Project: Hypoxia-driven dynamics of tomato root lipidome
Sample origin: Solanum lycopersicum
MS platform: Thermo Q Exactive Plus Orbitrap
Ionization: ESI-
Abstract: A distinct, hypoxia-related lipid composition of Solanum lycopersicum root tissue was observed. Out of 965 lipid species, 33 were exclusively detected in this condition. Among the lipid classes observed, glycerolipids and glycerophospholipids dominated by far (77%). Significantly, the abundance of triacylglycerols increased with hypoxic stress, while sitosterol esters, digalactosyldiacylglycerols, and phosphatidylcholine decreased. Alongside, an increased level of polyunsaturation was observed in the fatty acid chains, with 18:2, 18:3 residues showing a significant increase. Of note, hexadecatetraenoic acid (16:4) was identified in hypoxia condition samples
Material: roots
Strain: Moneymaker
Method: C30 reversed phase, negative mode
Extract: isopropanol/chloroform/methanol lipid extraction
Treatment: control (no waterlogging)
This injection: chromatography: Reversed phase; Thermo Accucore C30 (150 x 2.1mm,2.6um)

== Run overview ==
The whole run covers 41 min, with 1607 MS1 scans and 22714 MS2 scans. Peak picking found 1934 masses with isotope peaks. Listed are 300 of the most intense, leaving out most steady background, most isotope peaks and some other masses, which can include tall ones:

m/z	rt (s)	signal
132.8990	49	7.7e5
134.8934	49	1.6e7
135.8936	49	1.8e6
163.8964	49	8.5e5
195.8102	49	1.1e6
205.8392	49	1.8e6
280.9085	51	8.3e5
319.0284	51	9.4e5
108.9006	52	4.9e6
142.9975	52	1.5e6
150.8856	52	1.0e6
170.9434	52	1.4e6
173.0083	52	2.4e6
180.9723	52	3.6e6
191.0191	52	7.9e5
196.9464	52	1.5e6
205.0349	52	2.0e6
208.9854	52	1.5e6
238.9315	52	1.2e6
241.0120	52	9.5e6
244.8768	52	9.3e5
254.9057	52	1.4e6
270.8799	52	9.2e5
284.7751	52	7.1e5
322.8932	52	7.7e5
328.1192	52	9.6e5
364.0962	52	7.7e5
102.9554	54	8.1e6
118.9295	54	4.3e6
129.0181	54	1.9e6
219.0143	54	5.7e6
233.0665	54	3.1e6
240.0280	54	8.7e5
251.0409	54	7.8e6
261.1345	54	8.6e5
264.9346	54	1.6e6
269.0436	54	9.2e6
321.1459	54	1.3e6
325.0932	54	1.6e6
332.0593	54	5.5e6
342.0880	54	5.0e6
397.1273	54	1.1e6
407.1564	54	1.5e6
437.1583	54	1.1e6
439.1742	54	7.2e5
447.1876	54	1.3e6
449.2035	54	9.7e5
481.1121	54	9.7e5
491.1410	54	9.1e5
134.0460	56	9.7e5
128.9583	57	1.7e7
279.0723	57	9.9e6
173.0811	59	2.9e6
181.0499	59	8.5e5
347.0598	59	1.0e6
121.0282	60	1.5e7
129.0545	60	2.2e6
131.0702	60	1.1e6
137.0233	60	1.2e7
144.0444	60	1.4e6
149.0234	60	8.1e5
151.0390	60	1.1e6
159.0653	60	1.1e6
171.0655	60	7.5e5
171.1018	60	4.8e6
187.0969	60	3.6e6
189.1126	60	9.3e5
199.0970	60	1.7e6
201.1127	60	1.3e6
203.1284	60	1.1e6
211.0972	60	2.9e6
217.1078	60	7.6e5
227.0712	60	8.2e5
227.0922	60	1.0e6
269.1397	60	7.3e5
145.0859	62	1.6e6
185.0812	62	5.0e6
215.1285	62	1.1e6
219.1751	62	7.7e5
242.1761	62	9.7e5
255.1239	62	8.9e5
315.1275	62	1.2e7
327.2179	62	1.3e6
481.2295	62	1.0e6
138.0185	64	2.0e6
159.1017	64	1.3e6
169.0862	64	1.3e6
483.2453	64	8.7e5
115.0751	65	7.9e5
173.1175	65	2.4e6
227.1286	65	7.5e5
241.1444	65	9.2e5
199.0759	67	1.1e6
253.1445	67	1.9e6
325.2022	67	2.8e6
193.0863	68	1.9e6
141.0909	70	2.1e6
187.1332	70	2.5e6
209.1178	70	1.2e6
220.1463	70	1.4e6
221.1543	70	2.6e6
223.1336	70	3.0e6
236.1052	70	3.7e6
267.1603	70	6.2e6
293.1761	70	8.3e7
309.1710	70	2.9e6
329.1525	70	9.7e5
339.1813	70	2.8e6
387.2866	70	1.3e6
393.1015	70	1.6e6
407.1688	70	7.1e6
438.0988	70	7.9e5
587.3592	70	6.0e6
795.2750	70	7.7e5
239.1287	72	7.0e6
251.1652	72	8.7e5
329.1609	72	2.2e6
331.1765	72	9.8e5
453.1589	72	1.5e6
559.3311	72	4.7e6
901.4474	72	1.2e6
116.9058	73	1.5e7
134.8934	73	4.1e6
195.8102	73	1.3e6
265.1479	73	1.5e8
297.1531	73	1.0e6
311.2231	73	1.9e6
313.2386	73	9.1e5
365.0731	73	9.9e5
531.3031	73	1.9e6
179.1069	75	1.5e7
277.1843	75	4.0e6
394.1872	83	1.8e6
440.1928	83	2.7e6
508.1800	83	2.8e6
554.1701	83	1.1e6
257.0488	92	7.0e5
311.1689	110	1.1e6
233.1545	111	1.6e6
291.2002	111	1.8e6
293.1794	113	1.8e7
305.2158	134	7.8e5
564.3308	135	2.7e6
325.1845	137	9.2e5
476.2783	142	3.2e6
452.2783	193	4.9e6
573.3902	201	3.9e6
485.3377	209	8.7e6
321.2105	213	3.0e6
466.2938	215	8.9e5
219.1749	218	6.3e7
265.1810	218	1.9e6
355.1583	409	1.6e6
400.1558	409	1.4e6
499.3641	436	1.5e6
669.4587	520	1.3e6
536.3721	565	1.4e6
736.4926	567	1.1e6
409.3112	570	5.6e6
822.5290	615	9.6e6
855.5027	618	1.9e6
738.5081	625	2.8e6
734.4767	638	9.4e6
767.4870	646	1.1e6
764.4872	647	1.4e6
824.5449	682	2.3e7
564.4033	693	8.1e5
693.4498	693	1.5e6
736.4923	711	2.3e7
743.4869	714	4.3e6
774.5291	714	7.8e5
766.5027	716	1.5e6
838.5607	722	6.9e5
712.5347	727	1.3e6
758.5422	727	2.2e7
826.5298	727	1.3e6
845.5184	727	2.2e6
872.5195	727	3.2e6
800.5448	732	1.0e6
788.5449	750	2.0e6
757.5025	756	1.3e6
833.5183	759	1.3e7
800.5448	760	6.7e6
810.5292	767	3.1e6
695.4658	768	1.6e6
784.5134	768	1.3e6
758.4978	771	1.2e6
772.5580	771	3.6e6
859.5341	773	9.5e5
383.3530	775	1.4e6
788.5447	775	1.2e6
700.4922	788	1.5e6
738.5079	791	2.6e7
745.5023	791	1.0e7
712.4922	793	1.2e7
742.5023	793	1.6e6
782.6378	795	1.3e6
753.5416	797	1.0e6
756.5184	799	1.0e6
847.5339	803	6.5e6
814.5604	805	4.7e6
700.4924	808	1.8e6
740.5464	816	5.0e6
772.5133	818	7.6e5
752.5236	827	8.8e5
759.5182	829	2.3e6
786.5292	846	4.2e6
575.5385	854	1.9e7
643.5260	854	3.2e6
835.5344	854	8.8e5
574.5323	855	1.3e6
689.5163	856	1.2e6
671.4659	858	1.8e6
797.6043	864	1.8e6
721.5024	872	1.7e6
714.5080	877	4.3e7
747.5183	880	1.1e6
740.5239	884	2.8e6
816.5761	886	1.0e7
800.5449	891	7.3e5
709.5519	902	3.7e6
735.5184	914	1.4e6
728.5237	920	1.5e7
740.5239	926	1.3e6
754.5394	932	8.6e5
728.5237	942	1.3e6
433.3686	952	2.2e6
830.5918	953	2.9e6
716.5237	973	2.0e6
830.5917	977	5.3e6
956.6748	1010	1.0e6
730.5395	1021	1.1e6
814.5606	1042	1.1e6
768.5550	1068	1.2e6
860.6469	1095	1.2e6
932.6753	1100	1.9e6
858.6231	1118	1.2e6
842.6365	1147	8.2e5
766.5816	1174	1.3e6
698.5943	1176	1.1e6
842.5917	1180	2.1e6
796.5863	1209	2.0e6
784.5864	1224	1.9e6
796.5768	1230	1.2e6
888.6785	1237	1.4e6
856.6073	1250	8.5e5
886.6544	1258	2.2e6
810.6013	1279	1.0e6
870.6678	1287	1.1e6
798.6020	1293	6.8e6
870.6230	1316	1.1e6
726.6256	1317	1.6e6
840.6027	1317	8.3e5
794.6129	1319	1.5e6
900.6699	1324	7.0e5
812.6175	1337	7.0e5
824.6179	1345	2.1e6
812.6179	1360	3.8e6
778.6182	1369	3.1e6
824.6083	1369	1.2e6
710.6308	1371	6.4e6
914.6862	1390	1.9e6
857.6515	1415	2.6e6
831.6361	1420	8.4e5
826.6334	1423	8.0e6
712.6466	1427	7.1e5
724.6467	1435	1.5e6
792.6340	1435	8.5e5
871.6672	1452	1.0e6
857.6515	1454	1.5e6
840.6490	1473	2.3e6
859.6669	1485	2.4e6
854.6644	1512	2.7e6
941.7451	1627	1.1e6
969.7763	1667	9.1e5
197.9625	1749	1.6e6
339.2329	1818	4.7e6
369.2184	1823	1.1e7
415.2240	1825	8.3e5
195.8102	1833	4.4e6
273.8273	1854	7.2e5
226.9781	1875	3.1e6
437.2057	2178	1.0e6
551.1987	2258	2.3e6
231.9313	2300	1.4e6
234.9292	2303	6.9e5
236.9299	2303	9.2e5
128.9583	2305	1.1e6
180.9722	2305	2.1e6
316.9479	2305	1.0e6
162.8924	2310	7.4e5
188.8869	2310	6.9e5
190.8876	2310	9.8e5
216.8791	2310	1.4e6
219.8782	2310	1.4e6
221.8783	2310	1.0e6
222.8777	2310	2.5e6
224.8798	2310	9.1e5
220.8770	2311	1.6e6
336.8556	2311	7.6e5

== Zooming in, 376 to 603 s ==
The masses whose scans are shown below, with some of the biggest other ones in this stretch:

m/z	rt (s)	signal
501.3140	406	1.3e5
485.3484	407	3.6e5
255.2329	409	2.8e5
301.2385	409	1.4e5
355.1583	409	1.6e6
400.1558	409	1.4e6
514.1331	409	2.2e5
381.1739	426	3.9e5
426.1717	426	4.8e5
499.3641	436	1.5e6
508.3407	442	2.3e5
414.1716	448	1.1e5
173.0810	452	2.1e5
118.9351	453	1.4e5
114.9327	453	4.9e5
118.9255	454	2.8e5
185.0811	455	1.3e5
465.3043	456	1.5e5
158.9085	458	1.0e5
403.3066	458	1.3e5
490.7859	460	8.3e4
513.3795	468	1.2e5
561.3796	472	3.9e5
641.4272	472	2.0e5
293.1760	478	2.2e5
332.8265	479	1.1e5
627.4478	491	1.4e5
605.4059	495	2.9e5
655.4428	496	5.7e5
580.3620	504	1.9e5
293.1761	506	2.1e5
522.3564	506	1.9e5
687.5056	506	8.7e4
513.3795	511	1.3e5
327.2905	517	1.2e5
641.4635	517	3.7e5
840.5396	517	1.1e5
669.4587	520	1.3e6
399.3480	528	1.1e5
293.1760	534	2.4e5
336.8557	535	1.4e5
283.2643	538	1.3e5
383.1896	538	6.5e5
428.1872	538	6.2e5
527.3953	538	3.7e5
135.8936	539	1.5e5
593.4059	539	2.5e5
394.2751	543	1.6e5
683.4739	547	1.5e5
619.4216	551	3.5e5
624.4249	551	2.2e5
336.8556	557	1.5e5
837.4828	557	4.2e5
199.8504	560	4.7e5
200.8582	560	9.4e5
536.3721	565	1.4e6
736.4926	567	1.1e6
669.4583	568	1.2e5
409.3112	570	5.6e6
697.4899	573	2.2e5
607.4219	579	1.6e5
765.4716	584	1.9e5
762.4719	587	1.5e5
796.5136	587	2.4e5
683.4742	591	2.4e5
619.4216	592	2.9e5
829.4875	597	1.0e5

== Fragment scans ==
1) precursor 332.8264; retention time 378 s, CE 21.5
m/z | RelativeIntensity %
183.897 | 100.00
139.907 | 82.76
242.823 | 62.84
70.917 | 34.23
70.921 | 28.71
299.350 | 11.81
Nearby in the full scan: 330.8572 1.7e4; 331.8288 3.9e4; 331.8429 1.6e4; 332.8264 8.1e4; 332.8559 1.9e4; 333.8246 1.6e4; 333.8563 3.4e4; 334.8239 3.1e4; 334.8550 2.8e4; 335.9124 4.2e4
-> Likely inorganic or metal-containing ion. Estimated probability 0.80.

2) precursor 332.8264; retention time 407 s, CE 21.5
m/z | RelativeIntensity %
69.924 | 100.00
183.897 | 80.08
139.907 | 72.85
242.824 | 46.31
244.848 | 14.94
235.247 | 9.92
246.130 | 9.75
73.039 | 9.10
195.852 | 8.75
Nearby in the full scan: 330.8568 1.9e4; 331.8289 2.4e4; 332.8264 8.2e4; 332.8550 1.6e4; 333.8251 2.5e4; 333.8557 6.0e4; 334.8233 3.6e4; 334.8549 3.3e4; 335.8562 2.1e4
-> Likely inorganic or metal-containing ion. Estimated probability 0.80.

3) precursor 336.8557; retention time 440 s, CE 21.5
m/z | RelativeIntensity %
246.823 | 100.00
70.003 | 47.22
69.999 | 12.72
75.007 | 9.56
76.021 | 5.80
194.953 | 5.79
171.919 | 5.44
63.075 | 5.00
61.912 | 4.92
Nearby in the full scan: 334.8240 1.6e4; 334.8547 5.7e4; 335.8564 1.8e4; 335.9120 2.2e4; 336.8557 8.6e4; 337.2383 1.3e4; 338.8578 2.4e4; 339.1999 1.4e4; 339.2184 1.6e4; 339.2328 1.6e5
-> Likely inorganic or metal-containing ion. Estimated probability 0.80.

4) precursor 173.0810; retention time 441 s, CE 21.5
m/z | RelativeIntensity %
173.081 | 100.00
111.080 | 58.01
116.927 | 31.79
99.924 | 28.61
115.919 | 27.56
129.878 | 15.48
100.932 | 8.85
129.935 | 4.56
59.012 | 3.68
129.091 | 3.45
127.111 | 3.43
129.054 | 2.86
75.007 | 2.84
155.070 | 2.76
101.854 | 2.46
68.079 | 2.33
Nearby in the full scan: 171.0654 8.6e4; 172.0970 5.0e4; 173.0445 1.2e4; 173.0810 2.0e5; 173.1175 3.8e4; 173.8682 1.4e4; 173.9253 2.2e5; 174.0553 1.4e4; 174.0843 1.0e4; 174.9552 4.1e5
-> Likely inorganic or metal-containing ion. This scan alone may not settle the call. Estimated probability 0.78.

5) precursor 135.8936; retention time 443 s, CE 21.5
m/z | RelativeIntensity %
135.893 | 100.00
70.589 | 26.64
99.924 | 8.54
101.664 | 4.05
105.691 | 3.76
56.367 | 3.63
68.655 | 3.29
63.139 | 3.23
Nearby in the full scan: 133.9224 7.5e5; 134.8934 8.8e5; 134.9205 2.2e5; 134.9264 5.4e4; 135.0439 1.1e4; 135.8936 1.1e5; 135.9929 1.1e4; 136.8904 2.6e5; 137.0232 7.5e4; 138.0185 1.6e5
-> Likely inorganic or metal-containing ion. This scan alone may not settle the call. Estimated probability 0.78.

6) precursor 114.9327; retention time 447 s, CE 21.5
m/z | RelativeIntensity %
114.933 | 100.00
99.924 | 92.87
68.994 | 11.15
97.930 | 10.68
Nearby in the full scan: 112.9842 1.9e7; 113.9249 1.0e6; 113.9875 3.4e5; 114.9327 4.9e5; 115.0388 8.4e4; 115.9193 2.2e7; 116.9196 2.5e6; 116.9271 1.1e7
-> Likely inorganic or metal-containing ion. This scan alone may not settle the call. Estimated probability 0.78.

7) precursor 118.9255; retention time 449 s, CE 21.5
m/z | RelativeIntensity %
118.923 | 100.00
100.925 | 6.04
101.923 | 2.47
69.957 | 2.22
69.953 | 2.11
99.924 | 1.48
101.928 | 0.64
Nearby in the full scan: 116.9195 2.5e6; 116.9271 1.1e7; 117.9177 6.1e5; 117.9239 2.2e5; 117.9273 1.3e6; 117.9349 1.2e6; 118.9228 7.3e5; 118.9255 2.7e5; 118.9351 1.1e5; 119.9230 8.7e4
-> Likely inorganic or metal-containing ion. Estimated probability 0.80.

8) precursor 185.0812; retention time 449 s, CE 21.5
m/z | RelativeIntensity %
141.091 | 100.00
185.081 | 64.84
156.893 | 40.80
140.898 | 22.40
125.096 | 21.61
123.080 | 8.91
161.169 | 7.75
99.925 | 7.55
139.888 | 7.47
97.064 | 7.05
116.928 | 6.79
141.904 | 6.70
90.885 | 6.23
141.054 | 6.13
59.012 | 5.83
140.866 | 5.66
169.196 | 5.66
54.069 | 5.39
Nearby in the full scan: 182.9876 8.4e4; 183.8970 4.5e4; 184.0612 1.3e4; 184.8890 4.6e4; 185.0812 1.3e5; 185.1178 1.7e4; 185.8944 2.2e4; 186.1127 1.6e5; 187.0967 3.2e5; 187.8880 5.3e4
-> Mass differences fit CO2 to 141.091. Formula: undetermined. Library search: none.

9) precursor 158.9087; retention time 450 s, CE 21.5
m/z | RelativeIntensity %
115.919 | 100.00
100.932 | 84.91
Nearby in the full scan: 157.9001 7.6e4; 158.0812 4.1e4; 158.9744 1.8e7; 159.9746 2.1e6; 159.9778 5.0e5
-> Likely inorganic or metal-containing ion. Estimated probability 0.80. The spectrum may be mixed.

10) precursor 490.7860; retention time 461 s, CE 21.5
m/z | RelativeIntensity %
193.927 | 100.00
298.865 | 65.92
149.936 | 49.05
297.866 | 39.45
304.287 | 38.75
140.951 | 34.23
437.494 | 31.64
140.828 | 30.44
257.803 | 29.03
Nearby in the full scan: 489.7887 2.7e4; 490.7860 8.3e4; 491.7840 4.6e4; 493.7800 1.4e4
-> Likely inorganic or metal-containing ion. Estimated probability 0.65.

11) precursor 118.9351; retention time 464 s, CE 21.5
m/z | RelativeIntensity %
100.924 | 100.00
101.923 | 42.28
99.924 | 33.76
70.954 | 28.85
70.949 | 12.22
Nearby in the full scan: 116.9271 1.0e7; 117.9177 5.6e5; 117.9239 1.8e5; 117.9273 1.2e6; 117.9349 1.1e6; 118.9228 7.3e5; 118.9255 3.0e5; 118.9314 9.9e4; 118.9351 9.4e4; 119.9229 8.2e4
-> Likely inorganic or metal-containing ion. Estimated probability 0.80. The spectrum may be mixed.

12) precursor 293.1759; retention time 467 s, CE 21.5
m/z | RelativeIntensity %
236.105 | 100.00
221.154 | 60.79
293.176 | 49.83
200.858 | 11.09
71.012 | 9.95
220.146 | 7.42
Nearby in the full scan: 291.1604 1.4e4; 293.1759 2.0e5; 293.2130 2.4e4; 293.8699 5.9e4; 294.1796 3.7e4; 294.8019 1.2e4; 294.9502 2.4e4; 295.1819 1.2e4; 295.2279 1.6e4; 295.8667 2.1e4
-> C17H25O4-; most likely C17H26O4 as [M-H]-. No structure assigned. Estimated probability 0.99.
Chance of each structure for C17H26O4 [M-H]-: CC(C)(C)C1=CC(O)(CCC(=O)O)C=C(C(C)(C)C)C1=O 0.37; CCOC(=O)C1=CC(O)(C(C)(C)C)C(=O)C(C(C)(C)C)=C1 0.04; (3,5-ditert-butyl-4-hydroxyphenyl) 3-hydroxypropanoate, CC(C)(C)c1cc(OC(=O)CCO)cc(C(C)(C)C)c1O 0.04; not listed 0.55
Peak assignments: 293.176 = C17H25O4- (precursor); 236.105 = C13H16O4-•; 221.154 = C14H21O2-

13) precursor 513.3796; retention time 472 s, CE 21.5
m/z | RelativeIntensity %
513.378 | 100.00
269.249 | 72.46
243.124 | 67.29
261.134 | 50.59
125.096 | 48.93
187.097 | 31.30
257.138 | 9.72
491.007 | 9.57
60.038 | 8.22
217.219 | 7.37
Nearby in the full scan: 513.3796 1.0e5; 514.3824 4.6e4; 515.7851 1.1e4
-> The ion is C29H53O7-. Estimated probability 0.99. Likely class: Glycerolipids.
Peak assignments: 513.378 = C29H53O7- (precursor); 269.249 = C17H33O2-; 261.134 = C12H21O6-; 257.138 = C13H21O5-; 243.124 = C12H19O5-; 187.097 = C9H15O4-

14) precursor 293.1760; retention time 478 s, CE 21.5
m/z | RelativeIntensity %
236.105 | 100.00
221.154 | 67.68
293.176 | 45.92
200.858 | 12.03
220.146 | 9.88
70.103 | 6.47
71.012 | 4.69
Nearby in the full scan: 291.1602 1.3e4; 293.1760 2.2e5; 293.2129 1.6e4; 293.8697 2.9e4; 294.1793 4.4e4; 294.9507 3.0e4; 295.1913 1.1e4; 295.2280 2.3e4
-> C17H25O4-; most likely C17H26O4 as [M-H]-. No structure assigned. Estimated probability 0.98.
Chance of each structure for C17H26O4 [M-H]-: CC(C)(C)C1=CC(O)(CCC(=O)O)C=C(C(C)(C)C)C1=O 0.37; CCOC(=O)C1=CC(O)(C(C)(C)C)C(=O)C(C(C)(C)C)=C1 0.04; (3,5-ditert-butyl-4-hydroxyphenyl) 3-hydroxypropanoate, CC(C)(C)c1cc(OC(=O)CCO)cc(C(C)(C)C)c1O 0.04; not listed 0.55
Peak assignments: 293.176 = C17H25O4- (precursor); 236.105 = C13H16O4-•; 221.154 = C14H21O2-

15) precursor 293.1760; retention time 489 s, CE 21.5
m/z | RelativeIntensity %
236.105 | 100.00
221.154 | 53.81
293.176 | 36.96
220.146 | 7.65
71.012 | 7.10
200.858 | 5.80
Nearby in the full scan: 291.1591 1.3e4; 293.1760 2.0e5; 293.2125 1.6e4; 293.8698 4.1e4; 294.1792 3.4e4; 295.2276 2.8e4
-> C17H25O4-; most likely C17H26O4 as [M-H]-. No structure assigned. Estimated probability 0.99.
Chance of each structure for C17H26O4 [M-H]-: CC(C)(C)C1=CC(O)(CCC(=O)O)C=C(C(C)(C)C)C1=O 0.37; CCOC(=O)C1=CC(O)(C(C)(C)C)C(=O)C(C(C)(C)C)=C1 0.04; (3,5-ditert-butyl-4-hydroxyphenyl) 3-hydroxypropanoate, CC(C)(C)c1cc(OC(=O)CCO)cc(C(C)(C)C)c1O 0.04; not listed 0.55
Peak assignments: 293.176 = C17H25O4- (precursor); 236.105 = C13H16O4-•; 221.154 = C14H21O2-

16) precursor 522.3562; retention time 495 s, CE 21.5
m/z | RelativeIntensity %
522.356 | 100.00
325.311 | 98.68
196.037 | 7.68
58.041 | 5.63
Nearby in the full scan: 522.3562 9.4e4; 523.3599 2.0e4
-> lysophosphatidylethanolamine; LPE 21:0; C26H54NO7P; [M-H]-.
Peak assignments: 522.356 = C26H53NO7P- (precursor); 325.311 = C21H41O2-; 196.037 = C5H11NO5P-

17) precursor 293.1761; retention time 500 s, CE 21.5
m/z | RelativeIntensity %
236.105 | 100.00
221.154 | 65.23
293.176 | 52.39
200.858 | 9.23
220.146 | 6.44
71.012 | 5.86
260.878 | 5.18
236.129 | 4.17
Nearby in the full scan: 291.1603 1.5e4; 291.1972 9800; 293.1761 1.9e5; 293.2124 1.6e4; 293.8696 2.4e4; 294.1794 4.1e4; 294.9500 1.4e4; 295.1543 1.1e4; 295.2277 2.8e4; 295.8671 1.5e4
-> C17H25O4-; most likely C17H26O4 as [M-H]-. No structure assigned. Estimated probability 0.99.
Chance of each structure for C17H26O4 [M-H]-: CC(C)(C)C1=CC(O)(CCC(=O)O)C=C(C(C)(C)C)C1=O 0.37; CCOC(=O)C1=CC(O)(C(C)(C)C)C(=O)C(C(C)(C)C)=C1 0.04; (3,5-ditert-butyl-4-hydroxyphenyl) 3-hydroxypropanoate, CC(C)(C)c1cc(OC(=O)CCO)cc(C(C)(C)C)c1O 0.04; not listed 0.55
Peak assignments: 293.176 = C17H25O4- (precursor); 236.105 = C13H16O4-•; 221.154 = C14H21O2-

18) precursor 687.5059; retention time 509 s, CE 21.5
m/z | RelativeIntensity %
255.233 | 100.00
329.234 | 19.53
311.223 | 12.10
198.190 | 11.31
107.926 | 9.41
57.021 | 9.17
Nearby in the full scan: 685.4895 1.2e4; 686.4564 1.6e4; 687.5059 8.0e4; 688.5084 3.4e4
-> The ion is C38H71O10-. Estimated probability 0.99.
Peak assignments: 329.234 = C18H33O5-; 311.223 = C18H31O4-; 255.233 = C16H31O2-

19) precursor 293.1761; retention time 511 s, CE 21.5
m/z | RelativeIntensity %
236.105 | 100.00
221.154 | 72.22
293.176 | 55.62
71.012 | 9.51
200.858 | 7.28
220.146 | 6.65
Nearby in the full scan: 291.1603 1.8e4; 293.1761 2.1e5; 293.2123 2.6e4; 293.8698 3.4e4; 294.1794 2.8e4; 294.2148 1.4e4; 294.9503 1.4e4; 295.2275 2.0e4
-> C17H25O4-; most likely C17H26O4 as [M-H]-. No structure assigned. Estimated probability 0.99.
Chance of each structure for C17H26O4 [M-H]-: CC(C)(C)C1=CC(O)(CCC(=O)O)C=C(C(C)(C)C)C1=O 0.37; CCOC(=O)C1=CC(O)(C(C)(C)C)C(=O)C(C(C)(C)C)=C1 0.04; (3,5-ditert-butyl-4-hydroxyphenyl) 3-hydroxypropanoate, CC(C)(C)c1cc(OC(=O)CCO)cc(C(C)(C)C)c1O 0.04; not listed 0.55
Peak assignments: 293.176 = C17H25O4- (precursor); 236.105 = C13H16O4-•; 221.154 = C14H21O2-

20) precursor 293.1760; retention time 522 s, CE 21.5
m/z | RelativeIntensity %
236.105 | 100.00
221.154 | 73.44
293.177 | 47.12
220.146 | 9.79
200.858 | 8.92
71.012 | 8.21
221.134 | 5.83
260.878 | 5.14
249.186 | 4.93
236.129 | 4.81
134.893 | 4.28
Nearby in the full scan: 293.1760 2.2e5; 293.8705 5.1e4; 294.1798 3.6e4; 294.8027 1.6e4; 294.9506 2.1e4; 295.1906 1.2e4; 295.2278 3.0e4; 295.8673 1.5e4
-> The ion is C17H25O4-. Estimated probability 1.00.
Peak assignments: 293.177 = C17H25O4- (precursor); 249.186 = C16H25O2-; 236.105 = C13H16O4-•; 221.154 = C14H21O2-; 221.134 = C17H17-

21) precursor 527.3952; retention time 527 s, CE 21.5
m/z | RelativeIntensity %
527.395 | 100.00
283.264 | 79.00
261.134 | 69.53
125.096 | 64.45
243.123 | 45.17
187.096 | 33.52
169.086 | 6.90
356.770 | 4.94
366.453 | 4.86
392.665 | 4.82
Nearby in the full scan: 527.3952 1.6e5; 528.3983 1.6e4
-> The ion is C30H55O7-. Estimated probability 1.00. Likely class: Glycerolipids.
Peak assignments: 527.395 = C30H55O7- (precursor); 283.264 = C18H35O2-; 261.134 = C12H21O6-; 243.123 = C12H19O5-; 187.096 = C9H15O4-; 169.086 = C9H13O3-

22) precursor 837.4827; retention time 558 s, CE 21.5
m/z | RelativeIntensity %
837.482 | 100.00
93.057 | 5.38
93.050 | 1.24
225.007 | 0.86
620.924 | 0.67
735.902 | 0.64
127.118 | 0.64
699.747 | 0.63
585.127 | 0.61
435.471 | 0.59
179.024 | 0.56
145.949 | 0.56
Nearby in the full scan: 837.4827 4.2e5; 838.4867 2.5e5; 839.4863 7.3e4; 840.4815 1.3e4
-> sulfoquinovosyldiacylglycerol; SQDG 36:6; C45H74O12S; [M-H]-.
Peak assignments: 837.482 = C45H73O12S- (precursor); 225.007 = C6H9O7S-; 93.057 = C3H9O3-

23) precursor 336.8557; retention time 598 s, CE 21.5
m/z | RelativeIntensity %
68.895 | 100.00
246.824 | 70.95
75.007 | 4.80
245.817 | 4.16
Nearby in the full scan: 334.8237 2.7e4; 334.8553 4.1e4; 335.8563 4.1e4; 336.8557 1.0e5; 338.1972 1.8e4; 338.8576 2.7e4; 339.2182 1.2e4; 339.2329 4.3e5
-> Likely inorganic or metal-containing ion. This scan alone may not settle the call. Estimated probability 0.78.

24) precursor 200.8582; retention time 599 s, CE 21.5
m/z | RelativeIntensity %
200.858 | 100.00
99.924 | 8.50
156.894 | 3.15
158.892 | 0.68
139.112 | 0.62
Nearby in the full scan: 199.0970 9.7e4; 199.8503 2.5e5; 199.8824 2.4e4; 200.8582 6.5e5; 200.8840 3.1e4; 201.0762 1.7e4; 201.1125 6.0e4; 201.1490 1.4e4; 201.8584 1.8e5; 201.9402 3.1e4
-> Likely inorganic or metal-containing ion. Estimated probability 0.80.

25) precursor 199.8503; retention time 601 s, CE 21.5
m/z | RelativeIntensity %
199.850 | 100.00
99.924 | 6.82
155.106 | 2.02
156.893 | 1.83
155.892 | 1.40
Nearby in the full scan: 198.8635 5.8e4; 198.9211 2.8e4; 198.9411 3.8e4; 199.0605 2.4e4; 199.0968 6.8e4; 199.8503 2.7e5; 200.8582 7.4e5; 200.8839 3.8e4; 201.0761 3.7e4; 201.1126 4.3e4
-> Likely inorganic or metal-containing ion. Estimated probability 0.80.

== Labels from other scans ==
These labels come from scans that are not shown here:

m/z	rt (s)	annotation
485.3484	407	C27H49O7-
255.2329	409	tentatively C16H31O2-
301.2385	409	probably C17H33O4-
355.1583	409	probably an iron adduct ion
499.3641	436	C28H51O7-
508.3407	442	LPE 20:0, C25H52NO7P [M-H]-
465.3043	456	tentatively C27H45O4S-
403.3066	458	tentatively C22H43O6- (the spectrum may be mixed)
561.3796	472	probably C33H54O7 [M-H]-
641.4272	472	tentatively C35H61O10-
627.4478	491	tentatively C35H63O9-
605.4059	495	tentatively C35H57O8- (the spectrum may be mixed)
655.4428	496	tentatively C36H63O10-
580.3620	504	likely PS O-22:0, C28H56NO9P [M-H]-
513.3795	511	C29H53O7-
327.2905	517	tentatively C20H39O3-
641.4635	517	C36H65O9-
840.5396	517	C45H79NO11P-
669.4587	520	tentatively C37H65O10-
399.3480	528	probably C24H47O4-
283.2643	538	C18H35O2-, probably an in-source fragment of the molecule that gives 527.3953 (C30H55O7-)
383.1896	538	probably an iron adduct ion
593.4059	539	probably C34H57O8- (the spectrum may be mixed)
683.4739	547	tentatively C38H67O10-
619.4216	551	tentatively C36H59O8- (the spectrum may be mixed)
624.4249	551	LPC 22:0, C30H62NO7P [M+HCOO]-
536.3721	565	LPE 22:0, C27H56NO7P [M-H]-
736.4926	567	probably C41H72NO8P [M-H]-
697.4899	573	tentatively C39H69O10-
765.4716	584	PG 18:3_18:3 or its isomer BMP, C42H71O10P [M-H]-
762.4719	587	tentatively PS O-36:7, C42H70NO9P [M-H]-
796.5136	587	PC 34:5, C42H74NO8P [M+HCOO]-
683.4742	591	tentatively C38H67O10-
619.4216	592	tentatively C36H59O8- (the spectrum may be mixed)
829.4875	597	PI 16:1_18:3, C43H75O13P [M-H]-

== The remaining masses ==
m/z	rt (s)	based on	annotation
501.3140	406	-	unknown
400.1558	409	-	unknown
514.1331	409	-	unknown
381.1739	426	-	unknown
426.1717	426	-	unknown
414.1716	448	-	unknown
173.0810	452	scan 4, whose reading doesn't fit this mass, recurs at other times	unknown (perhaps background, or a peak's tail)
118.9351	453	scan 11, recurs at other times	probably an inorganic or metal-containing ion (perhaps background, or a peak's tail)
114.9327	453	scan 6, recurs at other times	probably an inorganic or metal-containing ion (perhaps background, or a peak's tail)
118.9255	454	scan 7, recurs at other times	probably an inorganic or metal-containing ion (perhaps background, or a peak's tail)
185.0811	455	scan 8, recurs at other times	unknown (perhaps background, or a peak's tail)
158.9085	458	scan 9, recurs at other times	probably an inorganic or metal-containing ion (perhaps background, or a peak's tail)
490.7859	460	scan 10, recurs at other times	probably an inorganic or metal-containing ion (perhaps background, or a peak's tail)
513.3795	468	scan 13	C29H53O7-
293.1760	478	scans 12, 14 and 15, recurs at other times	probably C17H26O4 [M-H]- (perhaps background, or a peak's tail)
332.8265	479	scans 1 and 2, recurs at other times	probably an inorganic or metal-containing ion (perhaps background, or a peak's tail)
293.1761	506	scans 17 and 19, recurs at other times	probably C17H26O4 [M-H]- (perhaps background, or a peak's tail)
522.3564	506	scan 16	LPE 21:0, C26H54NO7P [M-H]-
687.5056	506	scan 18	C38H71O10-
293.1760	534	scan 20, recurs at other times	C17H25O4- (perhaps background, or a peak's tail)
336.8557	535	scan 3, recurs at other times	probably an inorganic or metal-containing ion (perhaps background, or a peak's tail)
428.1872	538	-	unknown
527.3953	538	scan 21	C30H55O7-
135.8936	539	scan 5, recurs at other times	probably an inorganic or metal-containing ion (perhaps background, or a peak's tail)
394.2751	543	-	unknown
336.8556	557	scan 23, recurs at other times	probably an inorganic or metal-containing ion (perhaps background, or a peak's tail)
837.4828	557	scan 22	SQDG 36:6, C45H74O12S [M-H]-
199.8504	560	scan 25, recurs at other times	probably an inorganic or metal-containing ion (perhaps background, or a peak's tail)
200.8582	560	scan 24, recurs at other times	probably an inorganic or metal-containing ion (perhaps background, or a peak's tail)
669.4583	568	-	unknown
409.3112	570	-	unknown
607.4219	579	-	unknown